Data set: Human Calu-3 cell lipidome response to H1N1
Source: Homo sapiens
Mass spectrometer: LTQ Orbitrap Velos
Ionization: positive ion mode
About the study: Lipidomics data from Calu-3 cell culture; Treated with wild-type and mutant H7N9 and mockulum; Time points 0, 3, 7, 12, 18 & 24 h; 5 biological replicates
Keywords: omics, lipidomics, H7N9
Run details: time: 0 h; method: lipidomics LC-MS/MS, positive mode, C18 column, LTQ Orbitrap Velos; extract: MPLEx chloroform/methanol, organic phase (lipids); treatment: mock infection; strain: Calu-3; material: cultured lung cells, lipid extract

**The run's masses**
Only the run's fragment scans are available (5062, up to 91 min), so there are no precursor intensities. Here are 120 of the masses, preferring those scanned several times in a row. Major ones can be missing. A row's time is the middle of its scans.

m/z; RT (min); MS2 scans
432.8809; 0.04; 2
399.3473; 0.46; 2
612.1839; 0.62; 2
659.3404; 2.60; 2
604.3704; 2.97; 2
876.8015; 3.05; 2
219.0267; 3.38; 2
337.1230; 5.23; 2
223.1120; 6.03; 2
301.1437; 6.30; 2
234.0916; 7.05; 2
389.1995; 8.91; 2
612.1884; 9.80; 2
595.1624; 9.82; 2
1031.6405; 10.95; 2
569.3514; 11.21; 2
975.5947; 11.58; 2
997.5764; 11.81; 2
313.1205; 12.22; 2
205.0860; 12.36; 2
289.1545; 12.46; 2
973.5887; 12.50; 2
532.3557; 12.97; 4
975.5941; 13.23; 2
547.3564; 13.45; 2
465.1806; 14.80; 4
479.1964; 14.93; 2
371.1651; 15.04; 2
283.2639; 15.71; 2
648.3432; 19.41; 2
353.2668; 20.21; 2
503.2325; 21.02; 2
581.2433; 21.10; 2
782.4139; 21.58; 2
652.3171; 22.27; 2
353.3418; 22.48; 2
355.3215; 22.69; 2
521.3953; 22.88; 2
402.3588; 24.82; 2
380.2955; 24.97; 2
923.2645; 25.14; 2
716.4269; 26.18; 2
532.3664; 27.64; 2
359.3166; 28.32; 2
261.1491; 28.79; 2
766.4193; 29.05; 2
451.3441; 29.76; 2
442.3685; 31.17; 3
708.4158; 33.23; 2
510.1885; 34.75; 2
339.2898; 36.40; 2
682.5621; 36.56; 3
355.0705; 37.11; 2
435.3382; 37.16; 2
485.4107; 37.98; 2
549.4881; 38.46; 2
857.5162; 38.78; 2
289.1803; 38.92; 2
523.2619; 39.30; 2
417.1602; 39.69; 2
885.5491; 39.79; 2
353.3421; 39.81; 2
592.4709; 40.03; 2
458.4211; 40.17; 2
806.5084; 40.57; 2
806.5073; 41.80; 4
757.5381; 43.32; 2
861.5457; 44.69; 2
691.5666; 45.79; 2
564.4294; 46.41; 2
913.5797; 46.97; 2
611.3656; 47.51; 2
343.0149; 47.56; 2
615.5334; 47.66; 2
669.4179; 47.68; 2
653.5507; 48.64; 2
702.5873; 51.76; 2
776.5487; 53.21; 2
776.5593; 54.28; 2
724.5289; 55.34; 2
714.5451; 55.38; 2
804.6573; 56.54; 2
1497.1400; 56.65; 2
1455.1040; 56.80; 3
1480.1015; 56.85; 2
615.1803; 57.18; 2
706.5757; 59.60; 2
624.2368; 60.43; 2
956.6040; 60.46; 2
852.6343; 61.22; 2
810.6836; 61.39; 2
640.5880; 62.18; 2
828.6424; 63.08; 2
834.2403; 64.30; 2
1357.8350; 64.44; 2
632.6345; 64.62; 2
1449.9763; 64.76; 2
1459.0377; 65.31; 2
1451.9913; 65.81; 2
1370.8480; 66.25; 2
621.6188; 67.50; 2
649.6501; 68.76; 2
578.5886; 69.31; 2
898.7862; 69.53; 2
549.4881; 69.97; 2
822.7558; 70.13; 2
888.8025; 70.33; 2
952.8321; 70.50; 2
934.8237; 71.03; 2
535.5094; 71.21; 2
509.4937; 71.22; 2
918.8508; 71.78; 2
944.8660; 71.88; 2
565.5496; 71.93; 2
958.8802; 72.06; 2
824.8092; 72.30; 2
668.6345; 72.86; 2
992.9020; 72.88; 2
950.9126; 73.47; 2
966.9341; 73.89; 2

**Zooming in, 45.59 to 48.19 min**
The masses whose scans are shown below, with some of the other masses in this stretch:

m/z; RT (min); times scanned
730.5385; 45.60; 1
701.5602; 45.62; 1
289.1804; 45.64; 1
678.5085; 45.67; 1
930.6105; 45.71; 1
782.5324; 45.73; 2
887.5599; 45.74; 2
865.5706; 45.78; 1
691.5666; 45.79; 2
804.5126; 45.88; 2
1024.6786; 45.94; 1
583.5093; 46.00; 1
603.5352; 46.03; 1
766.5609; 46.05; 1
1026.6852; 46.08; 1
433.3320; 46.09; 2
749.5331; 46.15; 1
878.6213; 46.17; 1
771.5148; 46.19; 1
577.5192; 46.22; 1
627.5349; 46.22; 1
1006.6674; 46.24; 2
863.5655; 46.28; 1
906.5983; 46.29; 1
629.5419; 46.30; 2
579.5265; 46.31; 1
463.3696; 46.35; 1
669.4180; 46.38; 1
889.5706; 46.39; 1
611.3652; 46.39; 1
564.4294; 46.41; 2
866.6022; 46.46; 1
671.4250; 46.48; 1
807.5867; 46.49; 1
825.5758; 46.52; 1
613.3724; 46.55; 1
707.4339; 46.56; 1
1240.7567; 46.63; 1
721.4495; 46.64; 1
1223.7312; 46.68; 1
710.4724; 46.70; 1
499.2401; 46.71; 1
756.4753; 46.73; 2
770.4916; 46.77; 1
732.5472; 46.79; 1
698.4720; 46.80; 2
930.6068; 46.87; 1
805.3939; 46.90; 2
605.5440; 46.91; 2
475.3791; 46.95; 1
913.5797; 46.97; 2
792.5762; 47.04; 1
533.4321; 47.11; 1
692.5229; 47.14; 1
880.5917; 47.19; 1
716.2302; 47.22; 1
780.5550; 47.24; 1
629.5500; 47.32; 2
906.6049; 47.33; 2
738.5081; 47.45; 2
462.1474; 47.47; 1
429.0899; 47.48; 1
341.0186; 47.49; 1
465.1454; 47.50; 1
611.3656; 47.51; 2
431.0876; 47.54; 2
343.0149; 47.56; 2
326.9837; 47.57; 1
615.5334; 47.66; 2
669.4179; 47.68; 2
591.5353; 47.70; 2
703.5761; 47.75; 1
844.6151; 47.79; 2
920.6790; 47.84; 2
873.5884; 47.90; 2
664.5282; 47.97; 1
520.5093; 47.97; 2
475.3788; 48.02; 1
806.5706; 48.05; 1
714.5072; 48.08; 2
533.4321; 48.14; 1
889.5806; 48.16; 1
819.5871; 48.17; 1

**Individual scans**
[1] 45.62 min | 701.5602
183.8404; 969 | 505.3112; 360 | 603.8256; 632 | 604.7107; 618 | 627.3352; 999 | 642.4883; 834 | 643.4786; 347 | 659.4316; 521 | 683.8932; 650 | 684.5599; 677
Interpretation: Tentative composition C39H78N2O6P+. This scan alone may not settle the call.

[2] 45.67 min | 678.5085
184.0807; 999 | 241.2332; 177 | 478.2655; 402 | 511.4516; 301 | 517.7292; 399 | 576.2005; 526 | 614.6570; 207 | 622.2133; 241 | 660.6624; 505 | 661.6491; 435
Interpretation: The ion is C36H73NO8P+.

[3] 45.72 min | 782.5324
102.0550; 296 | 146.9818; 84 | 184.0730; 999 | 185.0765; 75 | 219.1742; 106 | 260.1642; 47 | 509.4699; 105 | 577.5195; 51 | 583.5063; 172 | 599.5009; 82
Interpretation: Tentative composition C43H77NO9P+.
Peak formulas, by exact mass:
- 583.5063 C39H67O3+
- 577.5195 C37H69O4+
- 509.4699 C36H61O+
- 260.1642 C16H22NO2+
- 219.1742 C15H23O+
- 184.0730 C5H15NO4P+
- 102.0550 C4H8NO2+

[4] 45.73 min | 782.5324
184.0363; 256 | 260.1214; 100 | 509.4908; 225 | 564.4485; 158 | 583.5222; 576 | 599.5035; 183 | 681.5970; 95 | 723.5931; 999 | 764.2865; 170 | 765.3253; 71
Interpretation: Tentative composition C43H77NO9P+. This scan alone may not settle the call.

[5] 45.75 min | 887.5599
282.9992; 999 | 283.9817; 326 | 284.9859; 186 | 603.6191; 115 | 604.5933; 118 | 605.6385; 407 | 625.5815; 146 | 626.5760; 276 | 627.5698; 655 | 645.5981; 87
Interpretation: Likely formula C45H85O13P ([M+Na]+, ion C45H85NaO13P+). Class: Glycerophospholipids. This scan alone may not settle the call.

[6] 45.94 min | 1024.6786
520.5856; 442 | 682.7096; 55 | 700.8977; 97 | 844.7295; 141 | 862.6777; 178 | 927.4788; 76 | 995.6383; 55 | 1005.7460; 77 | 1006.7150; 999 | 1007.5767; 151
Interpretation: Tentative composition C52H98NO18+. Much of the strong signal is not assigned to this ion.

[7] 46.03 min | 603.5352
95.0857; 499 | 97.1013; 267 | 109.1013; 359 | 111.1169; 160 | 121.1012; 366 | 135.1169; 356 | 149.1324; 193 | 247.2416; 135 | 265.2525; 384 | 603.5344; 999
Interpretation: Likely formula C39H72O5 ([M+H-H2O]+, ion C39H71O4+).
Peak formulas, by exact mass:
- 603.5344 C39H71O4+ (precursor)
- 265.2525 C18H33O+
- 247.2416 C18H31+
- 149.1324 C11H17+
- 135.1169 C10H15+
- 121.1012 C9H13+
- 111.1169 C8H15+
- 109.1013 C8H13+
- 97.1013 C7H13+
- 95.0857 C7H11+

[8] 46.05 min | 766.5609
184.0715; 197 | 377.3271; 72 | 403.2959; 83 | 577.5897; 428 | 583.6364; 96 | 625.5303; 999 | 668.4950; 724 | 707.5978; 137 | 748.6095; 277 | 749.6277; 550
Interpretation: Tentative composition C40H81NO10P+.

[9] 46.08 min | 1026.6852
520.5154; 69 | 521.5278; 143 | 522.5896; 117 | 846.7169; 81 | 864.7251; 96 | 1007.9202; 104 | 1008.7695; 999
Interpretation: Tentative composition C52H98NO18+. What was isolated is the M+2 isotope of that ion.

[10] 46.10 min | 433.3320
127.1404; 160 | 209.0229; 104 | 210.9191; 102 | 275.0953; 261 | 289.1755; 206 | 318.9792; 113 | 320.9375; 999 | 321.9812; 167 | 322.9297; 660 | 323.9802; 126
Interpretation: Tentative composition C27H45O4+. Much of the strong signal is not assigned to this ion.

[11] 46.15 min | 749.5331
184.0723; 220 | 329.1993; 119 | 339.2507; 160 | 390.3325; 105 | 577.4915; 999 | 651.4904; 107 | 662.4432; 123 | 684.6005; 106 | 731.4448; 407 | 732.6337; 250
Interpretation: Tentative composition C40H78O10P+. This ion alone may not settle the call.

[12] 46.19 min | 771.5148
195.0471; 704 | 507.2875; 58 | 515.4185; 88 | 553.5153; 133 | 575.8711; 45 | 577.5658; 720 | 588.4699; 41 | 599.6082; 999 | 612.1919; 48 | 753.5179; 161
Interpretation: Tentative composition C40H77NaO10P+. This scan alone may not settle the call. Much of the strong signal is not assigned to this ion.

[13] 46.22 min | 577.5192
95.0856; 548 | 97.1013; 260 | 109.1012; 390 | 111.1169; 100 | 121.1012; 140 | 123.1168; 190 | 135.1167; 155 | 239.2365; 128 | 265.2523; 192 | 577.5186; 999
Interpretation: The ion is C37H69O4+.
Peak formulas, by exact mass:
- 577.5186 C37H69O4+ (precursor)
- 265.2523 C18H33O+
- 239.2365 C16H31O+
- 135.1167 C10H15+
- 123.1168 C9H15+
- 121.1012 C9H13+
- 111.1169 C8H15+
- 109.1012 C8H13+
- 97.1013 C7H13+
- 95.0856 C7H11+

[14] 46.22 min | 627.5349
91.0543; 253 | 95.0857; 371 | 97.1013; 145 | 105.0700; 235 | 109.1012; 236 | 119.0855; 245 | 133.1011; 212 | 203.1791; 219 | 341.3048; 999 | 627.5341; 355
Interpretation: Tentative composition C41H71O4+.
Peak formulas, by exact mass:
- 627.5341 C41H71O4+ (precursor)
- 341.3048 C21H41O3+
- 203.1791 C15H23+
- 133.1011 C10H13+
- 119.0855 C9H11+
- 109.1012 C8H13+
- 105.0700 C8H9+
- 97.1013 C7H13+
- 95.0857 C7H11+
- 91.0543 C7H7+

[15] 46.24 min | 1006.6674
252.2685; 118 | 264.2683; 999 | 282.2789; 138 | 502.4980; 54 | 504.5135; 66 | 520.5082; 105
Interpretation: Likely formula C52H97NO18 ([M+H-H2O]+, ion C52H96NO17+).
Peak formulas, by exact mass:
- 504.5135 C34H66NO+
- 502.4980 C34H64NO+
- 282.2789 C18H36NO+
- 264.2683 C18H34N+
- 252.2685 C17H34N+
Structure candidates for C52H97NO18 [M+H-H2O]+, most likely first:
- CCCCCCCCCCCCCC=CC(O)C(COC1OC(CO)C(OC2OC(CO)C(OC3OC(CO)C(O)C(O)C3O)C(O)C2O)C(O)C1O)NC(=O)CCCCCCCCCCCCCCC (24%)
- iGb3Cer d18:1/16:0, CCCCCCCCCCCCCC=CC(O)C(COC1OC(CO)C(OC2OC(CO)C(O)C(OC3OC(CO)C(O)C(O)C3O)C2O)C(O)C1O)NC(=O)CCCCCCCCCCCCCCC (6%)
- CCCCCCCCCCCCCC=CC(O)C(COC1OC(COC2OC(COC3OC(CO)C(O)C(O)C3O)C(O)C(O)C2O)C(O)C(O)C1O)NC(=O)CCCCCCCCCCCCCCC (4%)
- something else (66%)

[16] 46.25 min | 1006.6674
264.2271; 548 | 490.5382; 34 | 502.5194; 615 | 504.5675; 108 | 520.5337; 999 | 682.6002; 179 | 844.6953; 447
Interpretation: Tentative composition C52H96NO17+. This scan alone may not settle the call. Much of the strong signal is not assigned to this ion.

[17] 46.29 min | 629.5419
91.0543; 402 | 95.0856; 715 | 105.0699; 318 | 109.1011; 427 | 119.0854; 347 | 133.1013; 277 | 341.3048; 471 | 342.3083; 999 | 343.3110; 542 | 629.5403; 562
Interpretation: Tentative composition C41H71O4+. What was isolated is the M+2 isotope of that ion.

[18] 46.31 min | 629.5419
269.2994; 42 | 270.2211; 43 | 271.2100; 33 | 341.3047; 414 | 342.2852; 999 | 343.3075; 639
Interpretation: Tentative composition C41H71O4+. What was isolated is the M+2 isotope of that ion.

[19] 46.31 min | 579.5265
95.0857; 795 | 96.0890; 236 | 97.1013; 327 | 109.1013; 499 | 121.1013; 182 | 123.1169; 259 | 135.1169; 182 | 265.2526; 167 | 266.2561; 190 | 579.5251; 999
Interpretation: Fragments with one fitting formula: 135.1169 C10H15+, 123.1169 C9H15+, 121.1013 C9H13+, 109.1013 C8H13+, 97.1013 C7H13+, 95.0857 C7H11+. No formula scored well. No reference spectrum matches.

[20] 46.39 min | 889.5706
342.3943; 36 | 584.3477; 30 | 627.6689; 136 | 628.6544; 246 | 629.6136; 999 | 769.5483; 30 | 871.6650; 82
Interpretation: Tentatively the lipid PI 38:4 (C47H83O13P, [M+H]+). What was isolated is the M+2 isotope of that ion.

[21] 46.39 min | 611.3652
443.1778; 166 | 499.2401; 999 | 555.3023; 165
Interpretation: Tentative composition C40H52O3P+.
Peak formulas, by exact mass:
- 555.3023 C36H44O3P+ (C4H8 lost)
- 499.2401 C32H36O3P+
- 443.1778 C28H28O3P+
Structure candidates for C40H51O3P [M+H]+, most likely first:
- CC(C)(C)c1ccc(OP(Oc2ccc(-c3ccccc3)cc2)Oc2ccc(C(C)(C)C)cc2C(C)(C)C)c(C(C)(C)C)c1 (in silico) (10%)
- something else (90%)

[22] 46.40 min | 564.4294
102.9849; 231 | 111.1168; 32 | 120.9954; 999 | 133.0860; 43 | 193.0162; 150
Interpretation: Likely formula C30H58O6S ([M+NH4]+, ion C30H62NO6S+).
Peak formulas, by exact mass:
- 193.0162 C6H9O5S+
- 120.9954 C3H5O3S+
- 102.9849 C3H3O2S+
Structure candidates for C30H58O6S [M+NH4]+, most likely first:
- Propanoic acid, 3,3'-sulfonylbis-, didodecyl ester, CCCCCCCCCCCCOC(=O)CCS(=O)(=O)CCC(=O)OCCCCCCCCCCCC (46%)
- something else (54%)

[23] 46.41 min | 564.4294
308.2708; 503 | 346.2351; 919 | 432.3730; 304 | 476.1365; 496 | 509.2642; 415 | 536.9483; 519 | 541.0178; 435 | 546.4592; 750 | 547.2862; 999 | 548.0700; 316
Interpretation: The ion is C30H62NO6S+. This scan alone may not settle the call.

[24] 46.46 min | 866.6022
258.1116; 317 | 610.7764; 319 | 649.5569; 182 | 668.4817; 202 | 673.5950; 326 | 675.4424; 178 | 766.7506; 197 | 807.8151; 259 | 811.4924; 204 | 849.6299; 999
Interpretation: Tentative composition C47H85N3O9P+. This ion alone may not settle the call. Much of the strong signal is not assigned to this ion.

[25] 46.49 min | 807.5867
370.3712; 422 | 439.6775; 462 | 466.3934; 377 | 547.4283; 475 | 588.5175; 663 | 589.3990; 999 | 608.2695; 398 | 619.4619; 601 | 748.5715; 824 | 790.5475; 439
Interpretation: Tentative composition C42H84N2O10P+. This scan alone may not settle the call.

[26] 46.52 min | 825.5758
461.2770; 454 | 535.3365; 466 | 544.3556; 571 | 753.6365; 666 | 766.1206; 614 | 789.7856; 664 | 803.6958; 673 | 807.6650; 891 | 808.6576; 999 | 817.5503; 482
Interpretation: Tentative composition C45H82N2O9P+. This scan alone may not settle the call.

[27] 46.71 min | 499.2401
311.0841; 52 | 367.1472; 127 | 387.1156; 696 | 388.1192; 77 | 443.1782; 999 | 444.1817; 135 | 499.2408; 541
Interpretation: Tentative composition C32H36O3P+.
Peak formulas, by exact mass:
- 499.2408 C32H36O3P+ (precursor)
- 443.1782 C28H28O3P+ (C4H8 lost)
- 387.1156 C24H20O3P+
- 311.0841 C18H16O3P+

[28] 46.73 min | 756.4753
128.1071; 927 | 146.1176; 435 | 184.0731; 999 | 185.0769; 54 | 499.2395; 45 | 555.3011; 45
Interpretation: Fragments with one fitting formula: 146.1176 C7H16NO2+, 128.1071 C7H14NO+. No formula scored well. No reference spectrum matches.

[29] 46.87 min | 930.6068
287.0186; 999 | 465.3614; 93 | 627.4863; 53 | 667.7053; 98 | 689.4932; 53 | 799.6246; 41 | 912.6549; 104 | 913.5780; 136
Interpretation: Tentative composition C49H89NO13P+. This ion alone may not settle the call.
Peak formulas, by exact mass:
- 913.5780 C49H86O13P+ (NH3 lost)
- 799.6246 C46H88O8P+
- 689.4932 C41H70O6P+

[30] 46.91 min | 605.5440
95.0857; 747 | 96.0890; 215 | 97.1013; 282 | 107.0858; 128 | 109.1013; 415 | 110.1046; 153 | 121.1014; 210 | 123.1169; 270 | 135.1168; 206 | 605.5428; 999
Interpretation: Fragments with one fitting formula: 135.1168 C10H15+, 123.1169 C9H15+, 121.1014 C9H13+, 109.1013 C8H13+, 107.0858 C8H11+, 97.1013 C7H13+, 95.0857 C7H11+. No formula scored well. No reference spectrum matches.

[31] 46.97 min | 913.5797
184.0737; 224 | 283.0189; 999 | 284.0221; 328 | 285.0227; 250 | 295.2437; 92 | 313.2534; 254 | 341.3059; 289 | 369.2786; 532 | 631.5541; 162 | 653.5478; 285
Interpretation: Tentative composition C49H86O13P+.
Peak formulas, by exact mass:
- 631.5541 C37H75O7+
- 369.2786 C25H37O2+
- 341.3059 C21H41O3+
- 313.2534 C22H33O+

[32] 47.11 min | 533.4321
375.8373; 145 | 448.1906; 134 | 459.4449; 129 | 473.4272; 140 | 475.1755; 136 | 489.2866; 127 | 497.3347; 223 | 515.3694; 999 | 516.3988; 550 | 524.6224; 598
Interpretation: Tentative composition C32H57N2O4+.

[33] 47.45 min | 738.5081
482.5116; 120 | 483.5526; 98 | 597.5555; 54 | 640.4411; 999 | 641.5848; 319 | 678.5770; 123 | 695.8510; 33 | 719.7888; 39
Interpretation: The ion is C41H73NO8P+. This scan alone may not settle the call.

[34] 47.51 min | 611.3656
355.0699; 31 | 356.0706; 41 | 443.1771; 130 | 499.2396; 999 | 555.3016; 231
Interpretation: Tentative composition C40H52O3P+.
Peak formulas, by exact mass:
- 555.3016 C36H44O3P+ (C4H8 lost)
- 499.2396 C32H36O3P+
- 443.1771 C28H28O3P+
Structure candidates for C40H51O3P [M+H]+, most likely first:
- CC(C)(C)c1ccc(OP(Oc2ccc(-c3ccccc3)cc2)Oc2ccc(C(C)(C)C)cc2C(C)(C)C)c(C(C)(C)C)c1 (in silico) (10%)
- something else (90%)

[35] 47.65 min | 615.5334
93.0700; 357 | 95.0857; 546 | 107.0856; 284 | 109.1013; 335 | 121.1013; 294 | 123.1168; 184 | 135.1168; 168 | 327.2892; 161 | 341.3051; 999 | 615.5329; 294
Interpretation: Tentative composition C40H71O4+. Class: Glycerolipids.
Peak formulas, by exact mass:
- 615.5329 C40H71O4+ (precursor)
- 341.3051 C21H41O3+
- 327.2892 C20H39O3+
- 135.1168 C10H15+
- 123.1168 C9H15+
- 121.1013 C9H13+
- 109.1013 C8H13+
- 107.0856 C8H11+
- 95.0857 C7H11+
- 93.0700 C7H9+

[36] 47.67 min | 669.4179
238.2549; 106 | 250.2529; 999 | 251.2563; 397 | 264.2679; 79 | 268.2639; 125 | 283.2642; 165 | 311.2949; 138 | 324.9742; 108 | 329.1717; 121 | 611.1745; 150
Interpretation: Tentatively the lipid Hex2Cer 19:1;O2 (C31H57NO13, [M+NH4]+).
Peak formulas, by exact mass:
- 329.1717 C15H25N2O6+
- 311.2949 C20H39O2+
- 283.2642 C18H35O2+
- 268.2639 C17H34NO+
- 264.2679 C18H34N+
- 250.2529 C17H32N+

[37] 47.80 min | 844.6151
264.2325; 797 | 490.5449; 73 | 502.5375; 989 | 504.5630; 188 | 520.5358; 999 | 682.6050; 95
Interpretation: Tentative composition C46H86NO12+. This scan alone may not settle the call.

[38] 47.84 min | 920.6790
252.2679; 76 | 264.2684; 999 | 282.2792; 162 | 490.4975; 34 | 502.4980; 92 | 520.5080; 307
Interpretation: Likely formula C48H90N2O13 ([M+NH4]+, ion C48H94N3O13+).
Peak formulas, by exact mass:
- 520.5080 C34H66NO2+
- 502.4980 C34H64NO+
- 282.2792 C18H36NO+
- 264.2684 C18H34N+
- 252.2679 C17H34N+
Structure candidates for C48H90N2O13 [M+NH4]+, most likely first:
- CCCCCCCCCCCCCC=CC(O)C(COC1OC(CO)C(OC2OC(CO)C(O)C(O)C2NC(C)=O)C(O)C1O)NC(=O)CCCCCCCCCCCCCCC (in silico) (9%)
- CCCCCCCCCCCCCC=CC(O)C(COC1OC(CO)C(OC2OC(CO)C(O)C(O)C2O)C(O)C1NC(C)=O)NC(=O)CCCCCCCCCCCCCCC (3%)
- something else (88%)

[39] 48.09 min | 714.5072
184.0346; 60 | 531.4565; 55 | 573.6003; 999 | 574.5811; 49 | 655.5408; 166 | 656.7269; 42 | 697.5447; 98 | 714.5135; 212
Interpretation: Tentative composition C39H73NO8P+. Much of the strong signal is not assigned to this ion.

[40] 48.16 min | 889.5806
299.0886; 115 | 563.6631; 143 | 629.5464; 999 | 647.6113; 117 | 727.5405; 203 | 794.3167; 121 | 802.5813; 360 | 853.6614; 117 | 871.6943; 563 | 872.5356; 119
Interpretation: Tentative composition C47H86O13P+.

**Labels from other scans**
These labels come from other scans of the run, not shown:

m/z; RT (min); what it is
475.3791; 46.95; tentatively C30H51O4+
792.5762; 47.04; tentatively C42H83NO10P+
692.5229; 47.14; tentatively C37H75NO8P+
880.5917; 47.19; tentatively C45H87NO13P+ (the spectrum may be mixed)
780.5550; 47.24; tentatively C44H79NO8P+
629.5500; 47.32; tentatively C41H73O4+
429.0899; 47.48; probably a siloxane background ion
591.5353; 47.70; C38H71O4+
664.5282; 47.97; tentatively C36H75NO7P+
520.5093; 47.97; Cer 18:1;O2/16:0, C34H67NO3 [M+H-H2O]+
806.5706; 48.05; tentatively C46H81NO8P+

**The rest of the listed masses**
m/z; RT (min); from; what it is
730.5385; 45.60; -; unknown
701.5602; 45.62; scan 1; tentatively C39H78N2O6P+
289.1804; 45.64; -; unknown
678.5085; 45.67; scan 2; probably C36H73NO8P+
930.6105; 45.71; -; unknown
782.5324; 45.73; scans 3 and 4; tentatively C43H77NO9P+
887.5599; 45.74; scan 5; probably C45H85O13P [M+Na]+
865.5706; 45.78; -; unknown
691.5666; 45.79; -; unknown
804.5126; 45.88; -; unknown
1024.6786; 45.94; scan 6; tentatively C52H98NO18+ (the spectrum may be mixed)
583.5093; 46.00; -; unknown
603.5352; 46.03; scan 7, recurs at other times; probably C39H72O5 [M+H-H2O]+ (perhaps background, or a peak's tail)
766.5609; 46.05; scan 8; tentatively C40H81NO10P+
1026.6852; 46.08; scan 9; perhaps an isotope peak of C52H98NO18+
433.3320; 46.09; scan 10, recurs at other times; tentatively C27H45O4+ (the spectrum may be mixed) (perhaps background, or a peak's tail)
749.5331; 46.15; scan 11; tentatively C40H78O10P+
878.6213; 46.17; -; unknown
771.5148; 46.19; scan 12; tentatively C40H77NaO10P+ (the spectrum may be mixed)
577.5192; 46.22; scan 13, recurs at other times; C37H69O4+ (perhaps background, or a peak's tail)
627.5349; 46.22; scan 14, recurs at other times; tentatively C41H71O4+ (perhaps background, or a peak's tail)
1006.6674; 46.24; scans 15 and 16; probably C52H97NO18 [M+H-H2O]+
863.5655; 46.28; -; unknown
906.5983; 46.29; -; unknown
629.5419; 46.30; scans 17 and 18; perhaps an isotope peak of C41H71O4+
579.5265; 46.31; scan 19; unknown
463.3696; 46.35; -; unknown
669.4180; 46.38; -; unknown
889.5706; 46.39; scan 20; perhaps an isotope peak of C47H84O13P+
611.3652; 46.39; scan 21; tentatively C40H52O3P+
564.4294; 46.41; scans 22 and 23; probably C30H58O6S [M+NH4]+
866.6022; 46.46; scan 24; tentatively C47H85N3O9P+ (the spectrum may be mixed)
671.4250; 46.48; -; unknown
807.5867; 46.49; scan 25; tentatively C42H84N2O10P+
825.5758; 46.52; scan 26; tentatively C45H82N2O9P+
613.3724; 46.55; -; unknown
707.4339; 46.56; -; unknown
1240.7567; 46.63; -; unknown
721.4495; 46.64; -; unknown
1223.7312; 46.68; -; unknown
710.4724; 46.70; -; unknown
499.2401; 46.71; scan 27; tentatively C32H36O3P+
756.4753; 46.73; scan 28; unknown
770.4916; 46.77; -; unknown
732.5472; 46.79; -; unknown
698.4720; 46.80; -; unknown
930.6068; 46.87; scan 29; tentatively C49H89NO13P+
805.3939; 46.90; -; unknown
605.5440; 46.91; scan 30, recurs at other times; unknown (perhaps background, or a peak's tail)
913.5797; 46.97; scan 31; tentatively C49H86O13P+
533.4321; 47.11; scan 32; tentatively C32H57N2O4+
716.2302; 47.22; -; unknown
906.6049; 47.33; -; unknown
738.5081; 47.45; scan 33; probably C41H73NO8P+
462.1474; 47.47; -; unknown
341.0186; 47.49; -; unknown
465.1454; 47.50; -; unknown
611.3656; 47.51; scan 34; tentatively C40H52O3P+
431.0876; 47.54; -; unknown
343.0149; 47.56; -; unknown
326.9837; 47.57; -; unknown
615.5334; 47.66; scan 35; tentatively C40H71O4+
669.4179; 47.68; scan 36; tentatively Hex2Cer 19:1;O2, C31H57NO13 [M+NH4]+
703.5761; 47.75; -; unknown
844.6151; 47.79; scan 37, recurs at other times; tentatively C46H86NO12+ (perhaps background, or a peak's tail)
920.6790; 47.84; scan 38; probably C48H90N2O13 [M+NH4]+
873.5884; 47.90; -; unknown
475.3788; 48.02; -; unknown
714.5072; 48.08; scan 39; tentatively C39H73NO8P+ (the spectrum may be mixed)
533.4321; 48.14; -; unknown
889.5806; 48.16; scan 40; tentatively C47H86O13P+
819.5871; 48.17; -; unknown